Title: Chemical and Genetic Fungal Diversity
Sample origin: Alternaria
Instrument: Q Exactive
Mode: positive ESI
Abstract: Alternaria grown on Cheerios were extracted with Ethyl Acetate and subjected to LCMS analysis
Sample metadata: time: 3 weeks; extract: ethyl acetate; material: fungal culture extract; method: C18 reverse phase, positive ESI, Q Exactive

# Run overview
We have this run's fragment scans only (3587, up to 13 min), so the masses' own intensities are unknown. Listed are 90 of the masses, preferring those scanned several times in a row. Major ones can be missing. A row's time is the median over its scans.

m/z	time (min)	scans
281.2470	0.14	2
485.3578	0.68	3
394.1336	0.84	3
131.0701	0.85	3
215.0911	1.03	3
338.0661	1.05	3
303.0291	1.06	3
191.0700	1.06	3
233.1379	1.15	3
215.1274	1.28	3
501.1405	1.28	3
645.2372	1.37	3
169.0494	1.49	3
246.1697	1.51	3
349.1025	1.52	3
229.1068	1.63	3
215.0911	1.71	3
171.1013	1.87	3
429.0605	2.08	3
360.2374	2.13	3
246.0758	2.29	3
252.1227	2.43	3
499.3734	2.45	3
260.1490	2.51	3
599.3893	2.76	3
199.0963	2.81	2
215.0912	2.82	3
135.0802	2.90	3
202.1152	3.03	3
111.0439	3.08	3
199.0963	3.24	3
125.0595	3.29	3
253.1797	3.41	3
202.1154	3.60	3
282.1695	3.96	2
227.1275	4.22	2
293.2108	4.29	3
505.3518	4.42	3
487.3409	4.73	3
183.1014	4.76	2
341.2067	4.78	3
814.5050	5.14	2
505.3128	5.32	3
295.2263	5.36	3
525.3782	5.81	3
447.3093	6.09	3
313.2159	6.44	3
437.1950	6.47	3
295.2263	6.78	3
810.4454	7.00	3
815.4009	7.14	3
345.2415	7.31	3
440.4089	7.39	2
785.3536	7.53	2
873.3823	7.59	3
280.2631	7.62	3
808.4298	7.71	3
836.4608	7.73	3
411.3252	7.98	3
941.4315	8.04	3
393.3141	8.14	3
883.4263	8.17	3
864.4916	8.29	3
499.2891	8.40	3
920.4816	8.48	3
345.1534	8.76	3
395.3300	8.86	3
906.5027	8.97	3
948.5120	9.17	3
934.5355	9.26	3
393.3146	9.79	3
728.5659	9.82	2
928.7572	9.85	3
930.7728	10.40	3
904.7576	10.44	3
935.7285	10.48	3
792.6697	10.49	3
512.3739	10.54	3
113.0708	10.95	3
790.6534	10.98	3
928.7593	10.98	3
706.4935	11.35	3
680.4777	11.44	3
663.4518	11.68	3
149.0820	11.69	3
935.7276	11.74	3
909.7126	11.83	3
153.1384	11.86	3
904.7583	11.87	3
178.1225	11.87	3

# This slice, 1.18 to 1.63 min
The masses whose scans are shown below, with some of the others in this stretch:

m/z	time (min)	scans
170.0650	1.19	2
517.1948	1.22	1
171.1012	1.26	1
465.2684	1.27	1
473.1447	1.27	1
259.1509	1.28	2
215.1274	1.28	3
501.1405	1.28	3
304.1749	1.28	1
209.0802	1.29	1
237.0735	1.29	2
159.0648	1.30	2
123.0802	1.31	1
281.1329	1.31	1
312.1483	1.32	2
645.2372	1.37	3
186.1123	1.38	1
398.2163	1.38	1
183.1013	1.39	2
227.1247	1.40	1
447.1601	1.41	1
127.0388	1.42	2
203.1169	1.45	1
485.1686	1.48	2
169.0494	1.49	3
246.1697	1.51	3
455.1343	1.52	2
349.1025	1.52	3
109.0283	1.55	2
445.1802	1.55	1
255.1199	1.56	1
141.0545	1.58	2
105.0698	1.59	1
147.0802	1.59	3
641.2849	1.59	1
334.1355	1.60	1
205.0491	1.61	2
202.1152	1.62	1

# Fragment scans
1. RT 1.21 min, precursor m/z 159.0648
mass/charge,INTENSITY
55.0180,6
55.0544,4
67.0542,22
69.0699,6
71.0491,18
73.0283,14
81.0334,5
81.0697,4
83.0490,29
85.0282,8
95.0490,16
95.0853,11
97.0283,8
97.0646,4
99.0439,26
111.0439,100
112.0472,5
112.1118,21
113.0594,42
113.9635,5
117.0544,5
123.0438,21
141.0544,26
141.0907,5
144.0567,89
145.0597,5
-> Composition C7H11O4+; not identified further. (p = 1.00).
Peak formulas, by exact mass: 55.0180: C3H3O+; 55.0544: C4H7+; 67.0542: C5H7+; 69.0699: C5H9+; 71.0491: C4H7O+; 73.0283: C3H5O2+; 81.0334: C5H5O+; 81.0697: C6H9+; 83.0490: C5H7O+; 85.0282: C4H5O2+; 95.0490: C6H7O+; 97.0283: C5H5O2+; 97.0646: C6H9O+; 99.0439: C5H7O2+; 111.0439: C6H7O2+; 113.0594: C6H9O2+; 117.0544: C5H9O3+; 123.0438: C7H7O2+; 141.0544: C7H9O3+

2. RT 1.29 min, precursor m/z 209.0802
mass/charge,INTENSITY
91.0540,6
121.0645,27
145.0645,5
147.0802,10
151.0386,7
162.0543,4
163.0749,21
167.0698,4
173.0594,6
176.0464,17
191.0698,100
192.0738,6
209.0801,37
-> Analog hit: 1-[4-hydroxy-3-(2-hydroxyethyl)phenyl]ethanone | CC(=O)c1ccc(O)c(CCO)c1 | [M+H]+ | delta +27.9949 | +CO. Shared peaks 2, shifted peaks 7. Ion C11H13O4+, neutral C11H12O4. The link is tentative.
Peak formulas, by exact mass: 91.0540: C7H7+; 121.0645: C8H9O+; 145.0645: C10H9O+; 163.0749: C10H11O2+; 173.0594: C11H9O2+; 176.0464: C10H8O3+•; 191.0698: C11H11O3+; 209.0801: C11H13O4+ precursor

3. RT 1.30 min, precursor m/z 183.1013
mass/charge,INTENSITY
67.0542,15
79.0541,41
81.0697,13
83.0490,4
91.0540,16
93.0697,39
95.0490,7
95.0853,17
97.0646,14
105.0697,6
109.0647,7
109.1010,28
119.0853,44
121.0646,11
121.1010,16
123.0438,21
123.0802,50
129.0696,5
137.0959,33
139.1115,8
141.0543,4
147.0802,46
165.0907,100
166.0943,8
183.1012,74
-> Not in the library, but it fragments like Loliolide (CC1(C)CC(O)CC2(C)OC(=O)C=C12) offset by -14.0157 = -CH2. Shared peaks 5, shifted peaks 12. Ion C10H15O3+, neutral C10H14O3. Treat the relationship as a lead only.
Peak formulas, by exact mass: 67.0542: C5H7+; 79.0541: C6H7+; 81.0697: C6H9+; 83.0490: C5H7O+; 91.0540: C7H7+; 93.0697: C7H9+; 95.0490: C6H7O+; 95.0853: C7H11+; 105.0697: C8H9+; 109.0647: C7H9O+; 109.1010: C8H13+; 119.0853: C9H11+; 121.0646: C8H9O+; 123.0438: C7H7O2+; 123.0802: C8H11O+; 129.0696: C10H9+; 137.0959: C9H13O+; 147.0802: C10H11O+; 165.0907: C10H13O2+; 183.1012: C10H15O3+ precursor

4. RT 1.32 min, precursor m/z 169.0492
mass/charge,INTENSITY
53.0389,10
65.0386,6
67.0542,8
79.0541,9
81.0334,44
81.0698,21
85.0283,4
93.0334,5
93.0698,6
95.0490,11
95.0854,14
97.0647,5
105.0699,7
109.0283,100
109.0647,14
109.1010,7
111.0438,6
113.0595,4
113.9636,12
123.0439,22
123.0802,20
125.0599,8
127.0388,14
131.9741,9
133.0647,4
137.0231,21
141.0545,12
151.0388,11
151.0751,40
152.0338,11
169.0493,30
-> Composition C8H9O4+; not identified further. (p = 1.00).
Peak formulas, by exact mass: 53.0389: C4H5+; 65.0386: C5H5+; 67.0542: C5H7+; 79.0541: C6H7+; 81.0334: C5H5O+; 81.0698: C6H9+; 85.0283: C4H5O2+; 93.0334: C6H5O+; 95.0490: C6H7O+; 97.0647: C6H9O+; 109.0283: C6H5O2+; 111.0438: C6H7O2+; 113.0595: C6H9O2+; 123.0439: C7H7O2+; 125.0599: C7H9O2+; 127.0388: C6H7O3+; 137.0231: C7H5O3+; 141.0545: C7H9O3+; 151.0388: C8H7O3+; 169.0493: C8H9O4+ precursor

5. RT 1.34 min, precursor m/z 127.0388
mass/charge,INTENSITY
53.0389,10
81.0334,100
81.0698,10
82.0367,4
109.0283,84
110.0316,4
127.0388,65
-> Composition C6H7O3+; not identified further. (p = 1.00).
Peak formulas, by exact mass: 53.0389: C4H5+; 81.0334: C5H5O+; 109.0283: C6H5O2+; 127.0388: C6H7O3+ precursor

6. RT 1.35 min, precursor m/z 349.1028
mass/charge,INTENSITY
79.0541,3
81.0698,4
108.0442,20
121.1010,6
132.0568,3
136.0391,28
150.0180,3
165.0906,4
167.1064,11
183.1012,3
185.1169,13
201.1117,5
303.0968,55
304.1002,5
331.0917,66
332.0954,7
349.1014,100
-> Composition C16H17N2O7+; not identified further. (p = 0.99).
Peak formulas, by exact mass: 79.0541: C6H7+; 81.0698: C6H9+; 108.0442: C6H6NO+; 136.0391: C7H6NO2+; 150.0180: C7H4NO3+; 165.0906: C10H13O2+; 303.0968: C15H15N2O5+; 331.0917: C16H15N2O6+; 349.1014: C16H17N2O7+ precursor

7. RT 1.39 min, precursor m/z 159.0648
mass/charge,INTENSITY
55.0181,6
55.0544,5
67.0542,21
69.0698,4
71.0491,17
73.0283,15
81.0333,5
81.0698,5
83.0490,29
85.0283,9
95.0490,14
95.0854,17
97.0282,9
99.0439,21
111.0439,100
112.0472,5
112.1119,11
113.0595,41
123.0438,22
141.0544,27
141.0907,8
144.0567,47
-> C7H11O4+; most likely C7H10O4 as [M+H]+. No structure assigned. (p = 0.91).
Peak formulas, by exact mass: 55.0181: C3H3O+; 55.0544: C4H7+; 67.0542: C5H7+; 69.0698: C5H9+; 71.0491: C4H7O+; 73.0283: C3H5O2+; 81.0333: C5H5O+; 81.0698: C6H9+; 83.0490: C5H7O+; 85.0283: C4H5O2+; 95.0490: C6H7O+; 97.0282: C5H5O2+; 99.0439: C5H7O2+; 111.0439: C6H7O2+; 113.0595: C6H9O2+; 123.0438: C7H7O2+; 141.0544: C7H9O3+

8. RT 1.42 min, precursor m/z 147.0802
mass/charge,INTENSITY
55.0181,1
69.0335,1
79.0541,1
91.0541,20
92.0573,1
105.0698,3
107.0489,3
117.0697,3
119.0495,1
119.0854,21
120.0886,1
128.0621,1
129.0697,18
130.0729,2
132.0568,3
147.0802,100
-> Composition C10H11O+; not identified further. (p = 1.00).
Peak formulas, by exact mass: 55.0181: C3H3O+; 69.0335: C4H5O+; 79.0541: C6H7+; 91.0541: C7H7+; 105.0698: C8H9+; 107.0489: C7H7O+; 117.0697: C9H9+; 119.0495: C8H7O+; 119.0854: C9H11+; 129.0697: C10H9+; 132.0568: C9H8O+•; 147.0802: C10H11O+ precursor

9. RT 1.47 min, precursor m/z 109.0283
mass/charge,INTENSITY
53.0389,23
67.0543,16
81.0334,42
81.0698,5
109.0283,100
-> Composition C6H5O2+; not identified further. (p = 1.00).
Structure candidates, most likely first: 11% 5-Hydroxymethyl-2-furancarboxaldehyde, O=Cc1ccc(CO)o1 as [M+H-H2O]+; 4% 1,4-benzoquinone, O=C1C=CC(=O)C=C1 as [M+H]+; 85% other
Peak formulas, by exact mass: 53.0389: C4H5+; 81.0334: C5H5O+; 109.0283: C6H5O2+ precursor

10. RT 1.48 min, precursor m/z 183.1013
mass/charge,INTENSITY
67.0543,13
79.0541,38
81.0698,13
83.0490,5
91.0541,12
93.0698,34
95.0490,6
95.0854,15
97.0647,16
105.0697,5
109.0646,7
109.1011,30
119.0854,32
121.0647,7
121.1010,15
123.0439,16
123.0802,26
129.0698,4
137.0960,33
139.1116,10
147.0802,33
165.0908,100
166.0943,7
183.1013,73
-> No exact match. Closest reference: Loliolide, CC1(C)CC(O)CC2(C)OC(=O)C=C12 ([M+H]+ 197.1172), shifted by -14.0157 (-CH2). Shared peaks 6, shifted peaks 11. Formula C10H14O3, [M+H]+. Probably one CH2 fewer (demethylated form or lower homolog); the site is not known. The formula is firmer than the structure.
Peak formulas, by exact mass: 67.0543: C5H7+; 79.0541: C6H7+; 81.0698: C6H9+; 83.0490: C5H7O+; 91.0541: C7H7+; 93.0698: C7H9+; 95.0490: C6H7O+; 95.0854: C7H11+; 105.0697: C8H9+; 109.0646: C7H9O+; 109.1011: C8H13+; 119.0854: C9H11+; 121.0647: C8H9O+; 123.0439: C7H7O2+; 123.0802: C8H11O+; 129.0698: C10H9+; 137.0960: C9H13O+; 147.0802: C10H11O+; 165.0908: C10H13O2+; 183.1013: C10H15O3+ precursor

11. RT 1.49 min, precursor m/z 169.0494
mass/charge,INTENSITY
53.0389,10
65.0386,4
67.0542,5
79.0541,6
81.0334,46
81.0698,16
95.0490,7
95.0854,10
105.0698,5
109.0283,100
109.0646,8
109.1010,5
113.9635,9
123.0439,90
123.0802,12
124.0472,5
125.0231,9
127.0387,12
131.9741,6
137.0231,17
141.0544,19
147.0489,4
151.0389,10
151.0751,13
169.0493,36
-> Composition C8H9O4+; not identified further. Possibly formed in the source. (p = 1.00).
Peak formulas, by exact mass: 53.0389: C4H5+; 65.0386: C5H5+; 67.0542: C5H7+; 79.0541: C6H7+; 81.0334: C5H5O+; 81.0698: C6H9+; 95.0490: C6H7O+; 109.0283: C6H5O2+; 123.0439: C7H7O2+; 125.0231: C6H5O3+; 127.0387: C6H7O3+; 137.0231: C7H5O3+; 141.0544: C7H9O3+; 151.0389: C8H7O3+; 169.0493: C8H9O4+ precursor

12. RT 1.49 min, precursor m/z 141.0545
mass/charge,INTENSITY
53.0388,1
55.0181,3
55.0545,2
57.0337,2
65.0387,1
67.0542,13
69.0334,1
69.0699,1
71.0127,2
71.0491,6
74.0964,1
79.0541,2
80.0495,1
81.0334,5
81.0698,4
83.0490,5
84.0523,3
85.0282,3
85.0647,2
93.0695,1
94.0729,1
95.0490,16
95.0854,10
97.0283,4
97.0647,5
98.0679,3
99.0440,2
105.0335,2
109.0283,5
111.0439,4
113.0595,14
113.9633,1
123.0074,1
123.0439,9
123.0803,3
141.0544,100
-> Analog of 2-(hydroxymethyl)benzoic acid (O=C(O)c1ccccc1CO); mass difference -12.0000, -C. (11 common, 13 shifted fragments) Ion C7H9O3+, neutral C7H8O3. The formula is firmer than the structure.
Peak formulas, by exact mass: 53.0388: C4H5+; 55.0181: C3H3O+; 55.0545: C4H7+; 57.0337: C3H5O+; 65.0387: C5H5+; 67.0542: C5H7+; 69.0334: C4H5O+; 69.0699: C5H9+; 71.0127: C3H3O2+; 71.0491: C4H7O+; 79.0541: C6H7+; 81.0334: C5H5O+; 83.0490: C5H7O+; 85.0282: C4H5O2+; 85.0647: C5H9O+; 95.0490: C6H7O+; 97.0283: C5H5O2+; 97.0647: C6H9O+; 99.0440: C5H7O2+; 109.0283: C6H5O2+; 111.0439: C6H7O2+; 113.0595: C6H9O2+; 123.0439: C7H7O2+; 141.0544: C7H9O3+ precursor

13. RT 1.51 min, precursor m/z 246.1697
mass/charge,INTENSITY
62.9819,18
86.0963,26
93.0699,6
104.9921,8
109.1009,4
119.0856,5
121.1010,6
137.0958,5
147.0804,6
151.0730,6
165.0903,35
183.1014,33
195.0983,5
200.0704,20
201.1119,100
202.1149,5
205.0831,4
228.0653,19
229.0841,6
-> Composition C12H24NO4+; not identified further. (p = 0.97).
Peak formulas, by exact mass: 93.0699: C7H9+; 109.1009: C8H13+; 119.0856: C9H11+; 137.0958: C9H13O+; 147.0804: C10H11O+; 165.0903: C10H13O2+; 183.1014: C10H15O3+; 201.1119: C10H17O4+

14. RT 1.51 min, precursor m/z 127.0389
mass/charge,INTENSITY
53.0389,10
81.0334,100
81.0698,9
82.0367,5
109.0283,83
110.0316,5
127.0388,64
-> Composition C6H7O3+; not identified further. (p = 1.00).
Peak formulas, by exact mass: 53.0389: C4H5+; 81.0334: C5H5O+; 109.0283: C6H5O2+; 127.0388: C6H7O3+ precursor

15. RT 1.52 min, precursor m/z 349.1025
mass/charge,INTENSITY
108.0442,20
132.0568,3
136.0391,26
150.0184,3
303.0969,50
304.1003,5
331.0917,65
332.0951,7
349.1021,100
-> Composition C16H17N2O7+; not identified further. (p = 0.99).
Peak formulas, by exact mass: 108.0442: C6H6NO+; 136.0391: C7H6NO2+; 150.0184: C7H4NO3+; 303.0969: C15H15N2O5+; 331.0917: C16H15N2O6+; 349.1021: C16H17N2O7+ precursor

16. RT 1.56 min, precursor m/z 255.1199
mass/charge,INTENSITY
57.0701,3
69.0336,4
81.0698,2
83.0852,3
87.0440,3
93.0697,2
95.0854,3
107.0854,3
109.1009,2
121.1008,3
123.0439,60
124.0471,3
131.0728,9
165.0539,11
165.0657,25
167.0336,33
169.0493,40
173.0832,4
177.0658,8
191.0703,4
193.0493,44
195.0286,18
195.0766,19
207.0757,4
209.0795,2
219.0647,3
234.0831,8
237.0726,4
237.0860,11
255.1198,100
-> Composition C11H20NaO5+; not identified further. Another ion of the same compound would help confirm this.

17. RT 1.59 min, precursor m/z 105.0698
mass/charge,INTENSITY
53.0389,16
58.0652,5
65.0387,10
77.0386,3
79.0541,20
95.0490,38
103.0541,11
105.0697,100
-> Composition C8H9+; not identified further.

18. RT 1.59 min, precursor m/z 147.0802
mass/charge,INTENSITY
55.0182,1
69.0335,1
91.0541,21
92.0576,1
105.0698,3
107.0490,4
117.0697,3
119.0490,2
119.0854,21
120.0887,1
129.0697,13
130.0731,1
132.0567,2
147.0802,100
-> Composition C10H11O+; not identified further. (p = 1.00).
Peak formulas, by exact mass: 55.0182: C3H3O+; 69.0335: C4H5O+; 91.0541: C7H7+; 105.0698: C8H9+; 107.0490: C7H7O+; 117.0697: C9H9+; 119.0490: C8H7O+; 119.0854: C9H11+; 129.0697: C10H9+; 132.0567: C9H8O+•; 147.0802: C10H11O+ precursor

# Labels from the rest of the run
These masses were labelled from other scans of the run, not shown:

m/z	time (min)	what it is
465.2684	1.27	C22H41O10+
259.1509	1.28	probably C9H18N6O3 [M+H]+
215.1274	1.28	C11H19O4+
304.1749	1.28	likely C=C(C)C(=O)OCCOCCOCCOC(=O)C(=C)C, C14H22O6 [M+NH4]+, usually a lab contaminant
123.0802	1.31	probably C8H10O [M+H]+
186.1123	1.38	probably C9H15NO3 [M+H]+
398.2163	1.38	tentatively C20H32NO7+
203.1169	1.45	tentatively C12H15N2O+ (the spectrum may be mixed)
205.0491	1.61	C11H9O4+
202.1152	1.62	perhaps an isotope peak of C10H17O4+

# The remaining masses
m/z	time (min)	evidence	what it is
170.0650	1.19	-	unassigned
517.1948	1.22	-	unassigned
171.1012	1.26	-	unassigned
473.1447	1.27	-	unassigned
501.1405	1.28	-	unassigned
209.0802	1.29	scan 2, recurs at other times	probably C11H12O4 [M+H]+ (perhaps background, or a peak's tail)
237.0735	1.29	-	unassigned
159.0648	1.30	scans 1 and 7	probably C7H10O4 [M+H]+
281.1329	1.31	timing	probably [M+Na]+ of the molecule that gives 259.1509 (C9H18N6O3)
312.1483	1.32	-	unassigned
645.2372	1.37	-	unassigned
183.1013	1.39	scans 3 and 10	probably C10H14O3 [M+H]+
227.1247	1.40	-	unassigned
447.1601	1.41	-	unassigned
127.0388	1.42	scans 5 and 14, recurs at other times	C6H7O3+ (perhaps background, or a peak's tail)
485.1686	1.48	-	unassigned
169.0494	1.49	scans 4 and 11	C8H9O4+
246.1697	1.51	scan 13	C12H24NO4+
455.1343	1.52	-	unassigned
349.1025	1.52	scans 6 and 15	C16H17N2O7+
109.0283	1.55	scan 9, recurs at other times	C6H5O2+ (perhaps background, or a peak's tail)
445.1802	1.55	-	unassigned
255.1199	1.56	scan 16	probably C11H20NaO5+
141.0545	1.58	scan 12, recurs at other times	C7H9O3+ (perhaps background, or a peak's tail)
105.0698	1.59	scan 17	probably C8H9+
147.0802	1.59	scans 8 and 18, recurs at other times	C10H11O+ (perhaps background, or a peak's tail)
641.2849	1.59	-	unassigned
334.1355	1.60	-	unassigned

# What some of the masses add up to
- At 1.28 min, 2 masses probably come from one molecule, C9H18N6O3: 259.1509 [M+H]+ and 281.1329 [M+Na]+.